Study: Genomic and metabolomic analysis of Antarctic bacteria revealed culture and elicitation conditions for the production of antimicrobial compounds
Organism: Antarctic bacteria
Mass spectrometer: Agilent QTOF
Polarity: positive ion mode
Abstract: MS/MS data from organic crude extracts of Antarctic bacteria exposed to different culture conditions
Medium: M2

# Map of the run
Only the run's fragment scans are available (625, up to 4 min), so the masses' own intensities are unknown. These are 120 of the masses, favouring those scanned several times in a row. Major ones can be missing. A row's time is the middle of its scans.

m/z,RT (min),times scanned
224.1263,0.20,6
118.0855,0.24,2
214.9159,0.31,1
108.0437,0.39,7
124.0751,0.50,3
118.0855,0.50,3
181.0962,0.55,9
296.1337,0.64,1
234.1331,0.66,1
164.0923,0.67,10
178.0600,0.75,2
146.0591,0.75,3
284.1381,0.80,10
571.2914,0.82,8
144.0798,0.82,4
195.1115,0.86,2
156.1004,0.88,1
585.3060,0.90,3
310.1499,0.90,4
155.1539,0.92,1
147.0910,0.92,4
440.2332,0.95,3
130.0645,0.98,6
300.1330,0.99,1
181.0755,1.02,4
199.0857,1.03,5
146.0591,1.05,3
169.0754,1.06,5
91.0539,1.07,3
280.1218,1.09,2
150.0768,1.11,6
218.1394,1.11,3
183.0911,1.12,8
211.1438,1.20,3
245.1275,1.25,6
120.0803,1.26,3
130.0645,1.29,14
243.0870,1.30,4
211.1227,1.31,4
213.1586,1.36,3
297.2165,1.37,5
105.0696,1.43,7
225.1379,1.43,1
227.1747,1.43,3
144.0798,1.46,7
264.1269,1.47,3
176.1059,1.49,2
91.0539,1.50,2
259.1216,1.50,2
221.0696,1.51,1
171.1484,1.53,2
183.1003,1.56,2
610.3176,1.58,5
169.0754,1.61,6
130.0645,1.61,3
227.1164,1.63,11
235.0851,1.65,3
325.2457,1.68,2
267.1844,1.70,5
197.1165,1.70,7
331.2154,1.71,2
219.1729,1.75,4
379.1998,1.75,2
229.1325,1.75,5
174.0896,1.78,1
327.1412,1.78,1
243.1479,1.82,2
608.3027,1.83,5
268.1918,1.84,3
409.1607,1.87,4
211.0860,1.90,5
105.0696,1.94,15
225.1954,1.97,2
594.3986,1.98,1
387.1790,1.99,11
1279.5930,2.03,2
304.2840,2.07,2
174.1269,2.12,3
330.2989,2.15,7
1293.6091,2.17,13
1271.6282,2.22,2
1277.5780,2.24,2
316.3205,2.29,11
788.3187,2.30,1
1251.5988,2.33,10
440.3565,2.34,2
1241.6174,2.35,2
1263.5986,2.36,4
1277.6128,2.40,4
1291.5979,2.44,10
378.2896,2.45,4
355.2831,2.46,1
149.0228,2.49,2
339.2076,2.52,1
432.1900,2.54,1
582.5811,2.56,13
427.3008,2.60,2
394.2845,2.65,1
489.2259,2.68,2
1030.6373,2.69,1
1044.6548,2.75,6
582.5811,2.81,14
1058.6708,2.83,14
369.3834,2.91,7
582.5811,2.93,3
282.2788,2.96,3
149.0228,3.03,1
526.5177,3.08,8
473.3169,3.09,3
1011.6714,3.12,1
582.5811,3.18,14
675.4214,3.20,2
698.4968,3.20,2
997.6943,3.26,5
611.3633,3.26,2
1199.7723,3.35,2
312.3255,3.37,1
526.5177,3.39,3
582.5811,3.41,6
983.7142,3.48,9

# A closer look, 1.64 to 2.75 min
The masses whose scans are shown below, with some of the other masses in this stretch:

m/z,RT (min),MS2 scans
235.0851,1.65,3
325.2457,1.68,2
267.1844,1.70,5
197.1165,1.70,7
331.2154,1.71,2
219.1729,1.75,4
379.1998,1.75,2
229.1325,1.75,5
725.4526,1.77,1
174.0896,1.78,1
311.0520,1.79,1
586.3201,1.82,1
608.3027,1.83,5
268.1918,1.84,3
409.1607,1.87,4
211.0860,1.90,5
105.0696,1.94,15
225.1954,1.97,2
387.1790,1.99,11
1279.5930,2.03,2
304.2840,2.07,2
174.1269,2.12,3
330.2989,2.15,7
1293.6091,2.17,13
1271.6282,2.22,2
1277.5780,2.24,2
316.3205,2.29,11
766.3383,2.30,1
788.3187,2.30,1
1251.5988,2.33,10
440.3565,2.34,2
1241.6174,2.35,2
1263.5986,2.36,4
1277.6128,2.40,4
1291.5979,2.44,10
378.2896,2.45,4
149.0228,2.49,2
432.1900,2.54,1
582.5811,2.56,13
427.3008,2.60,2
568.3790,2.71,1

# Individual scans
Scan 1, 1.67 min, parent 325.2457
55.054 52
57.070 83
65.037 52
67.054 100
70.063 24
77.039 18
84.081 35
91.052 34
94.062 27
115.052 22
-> Candidate ion formulas, none certain: C18H33N2O3+, score 0.28. Fragments with one fitting formula: 84.081 C5H10N+, 57.070 C4H9+, 55.054 C4H7+. Possible markers: 84.081 (lysine or pipecolate immonium).

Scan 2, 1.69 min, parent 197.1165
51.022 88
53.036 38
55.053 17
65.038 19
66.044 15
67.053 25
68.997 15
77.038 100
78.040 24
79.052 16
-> Likely formula C11H16O3 ([M+H]+, ion C11H17O3+).
Possible structures for C11H16O3 [M+H]+ (probability): 2,6-Dimethoxy-4-propylphenol, CCCc1cc(OC)c(O)c(OC)c1 0.26; not listed 0.74
Peaks: 51.022 C4H3+; 55.053 C4H7+; 65.038 C5H5+; 67.053 C5H7+; 68.997 C3HO2+; 77.038 C6H5+

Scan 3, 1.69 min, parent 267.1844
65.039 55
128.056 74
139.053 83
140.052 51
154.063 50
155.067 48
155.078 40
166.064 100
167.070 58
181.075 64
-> Likely calcium adduct ion: CaC14H29NO+.

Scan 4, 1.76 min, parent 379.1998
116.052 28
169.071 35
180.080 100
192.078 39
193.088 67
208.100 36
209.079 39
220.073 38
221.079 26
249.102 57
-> Unknown.

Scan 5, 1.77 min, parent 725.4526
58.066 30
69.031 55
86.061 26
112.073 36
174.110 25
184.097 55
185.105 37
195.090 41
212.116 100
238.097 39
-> Fragments with one fitting formula: 86.061 C4H8NO+, 58.066 C3H8N+.

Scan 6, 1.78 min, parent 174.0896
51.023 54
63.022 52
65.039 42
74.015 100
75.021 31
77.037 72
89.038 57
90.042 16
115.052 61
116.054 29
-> Composition C11H12NO+; not identified further.
Peaks: 51.023 C4H3+; 63.022 C5H3+; 65.039 C5H5+; 77.037 C6H5+ (C5H7NO lost); 89.038 C7H5+ (C4H7NO lost); 115.052 C9H7+ (C2H5NO lost)

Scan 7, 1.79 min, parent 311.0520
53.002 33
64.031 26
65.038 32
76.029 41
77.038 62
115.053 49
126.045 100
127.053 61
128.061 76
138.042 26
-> Fragments with one fitting formula: 77.038 C6H5+.

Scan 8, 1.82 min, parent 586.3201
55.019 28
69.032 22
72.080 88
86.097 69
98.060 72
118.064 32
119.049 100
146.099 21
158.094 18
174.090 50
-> Fragments with one fitting formula: 86.097 C5H12N+, 72.080 C4H10N+, 55.019 C3H3O+. Possible markers: 86.097 (leucine or isoleucine immonium).

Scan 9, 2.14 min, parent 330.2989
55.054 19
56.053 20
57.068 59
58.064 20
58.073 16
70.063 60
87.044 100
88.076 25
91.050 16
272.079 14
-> Composition C19H40NO3+; not identified further.
Peaks: 55.054 C4H7+; 57.068 C4H9+; 58.064 C3H8N+; 70.063 C4H8N+; 87.044 C4H7O2+; 88.076 C4H10NO+

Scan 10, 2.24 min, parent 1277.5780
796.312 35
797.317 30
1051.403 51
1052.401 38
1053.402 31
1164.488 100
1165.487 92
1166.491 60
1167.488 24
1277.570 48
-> Best ion formula, uncertain: C61H82N12NaO17+.

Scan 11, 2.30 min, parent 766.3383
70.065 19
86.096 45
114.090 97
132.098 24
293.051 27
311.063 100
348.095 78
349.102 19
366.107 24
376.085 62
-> Fragments with one fitting formula: 86.096 C5H12N+, 70.065 C4H8N+. Possible markers: 86.096 (leucine or isoleucine immonium), 70.065 (proline immonium).

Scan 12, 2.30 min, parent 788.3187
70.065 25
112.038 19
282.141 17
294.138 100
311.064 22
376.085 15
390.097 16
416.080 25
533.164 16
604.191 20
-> Fragments with one fitting formula: 70.065 C4H8N+. Possible markers: 70.065 (proline immonium).

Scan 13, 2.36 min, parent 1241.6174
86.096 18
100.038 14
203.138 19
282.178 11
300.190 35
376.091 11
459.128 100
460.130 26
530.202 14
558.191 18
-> Likely formula C61H84N12O16 ([M+H]+, ion C61H85N12O16+).
Possible structures for C61H84N12O16 [M+H]+ (probability): Cc1c2oc3c(C)ccc(C(=O)NC4C(=O)NC(C(C)C)C(=O)N5CCCC5C(=O)N(C)CC(=O)N(C)C(C(C)C)C(=O)OC4C)c3nc-2c(C(=O)NC2C(=O)NC(C(C)C)C(=O)N3CCC3C(=O)N(C)CC(=O)N(C)C(C(C)C)C(=O)OC2C)c(N)c1=O 0.10; Aurantin III, Cc1c2oc3cccc(C(=O)NC4C(O)=NC(C(C)C)C(=O)N5CCCC5C(=O)N(C)CC(=O)N(C)C(C(C)C)C(=O)OC4C)c3nc-2c(C(=O)NC2C(O)=NC(C(C)C)C(=O)N3CCCC3C(=O)N(C)CC(=O)N(C)C(C(C)C)C(=O)OC2C)c(N)c1=O 0.03; not listed 0.87
Peaks: 86.096 C5H12N+; 203.138 C9H19N2O3+

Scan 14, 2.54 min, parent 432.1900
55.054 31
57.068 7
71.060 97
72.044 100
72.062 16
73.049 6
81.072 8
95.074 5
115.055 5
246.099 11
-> Candidate ion formulas, none certain: C25H26N3O4+, score 0.27. Fragments with one fitting formula: 72.044 C3H6NO+, 71.060 C3H7N2+, 55.054 C4H7+.

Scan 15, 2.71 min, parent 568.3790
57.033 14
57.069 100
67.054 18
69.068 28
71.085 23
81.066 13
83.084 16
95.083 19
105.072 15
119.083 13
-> Fragments with one fitting formula: 83.084 C6H11+, 71.085 C5H11+, 69.068 C5H9+, 67.054 C5H7+, 57.069 C4H9+, 57.033 C3H5O+.

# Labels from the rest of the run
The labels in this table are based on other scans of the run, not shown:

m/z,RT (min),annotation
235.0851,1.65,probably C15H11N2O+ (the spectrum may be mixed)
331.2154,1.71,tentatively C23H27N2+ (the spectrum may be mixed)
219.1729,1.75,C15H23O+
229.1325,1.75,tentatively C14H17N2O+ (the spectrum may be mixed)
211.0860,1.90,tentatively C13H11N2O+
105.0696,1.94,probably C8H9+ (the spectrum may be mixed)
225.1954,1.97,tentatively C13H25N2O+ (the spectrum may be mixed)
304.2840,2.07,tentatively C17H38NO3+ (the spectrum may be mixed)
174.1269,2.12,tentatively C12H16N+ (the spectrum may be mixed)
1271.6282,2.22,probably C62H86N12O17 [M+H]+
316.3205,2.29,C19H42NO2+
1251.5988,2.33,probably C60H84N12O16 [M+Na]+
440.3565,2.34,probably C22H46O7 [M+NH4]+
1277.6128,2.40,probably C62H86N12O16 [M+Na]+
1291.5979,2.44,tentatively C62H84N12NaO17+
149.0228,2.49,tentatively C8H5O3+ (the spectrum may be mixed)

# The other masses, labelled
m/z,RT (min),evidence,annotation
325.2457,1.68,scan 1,unlabelled
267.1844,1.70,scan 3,probably a calcium adduct ion
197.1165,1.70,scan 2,probably C11H16O3 [M+H]+
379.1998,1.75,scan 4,unlabelled
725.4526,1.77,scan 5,unlabelled
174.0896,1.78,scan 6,C11H12NO+
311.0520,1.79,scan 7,unlabelled
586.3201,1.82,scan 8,unlabelled
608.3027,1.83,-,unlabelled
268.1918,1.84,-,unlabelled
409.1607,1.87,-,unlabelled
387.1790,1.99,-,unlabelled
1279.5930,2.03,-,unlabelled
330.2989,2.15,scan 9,C19H40NO3+
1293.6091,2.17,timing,probably [M+Na]+ of the molecule that gives 1271.6282 (C62H86N12O17)
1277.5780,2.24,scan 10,tentatively C61H82N12NaO17+
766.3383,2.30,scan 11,unlabelled
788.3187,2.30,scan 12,unlabelled
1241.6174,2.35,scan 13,probably C61H84N12O16 [M+H]+
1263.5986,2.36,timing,probably [M+Na]+ of the molecule that gives 1241.6174 (C61H84N12O16)
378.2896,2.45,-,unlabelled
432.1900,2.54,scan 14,unlabelled
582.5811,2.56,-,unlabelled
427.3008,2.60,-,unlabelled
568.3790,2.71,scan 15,unlabelled

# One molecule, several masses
- At 2.22 min, 2 masses probably come from one molecule, C62H86N12O17: 1271.6282 [M+H]+ and 1293.6091 [M+Na]+.
- At 2.35 min, 2 masses probably come from one molecule, C61H84N12O16: 1241.6174 [M+H]+ and 1263.5986 [M+Na]+.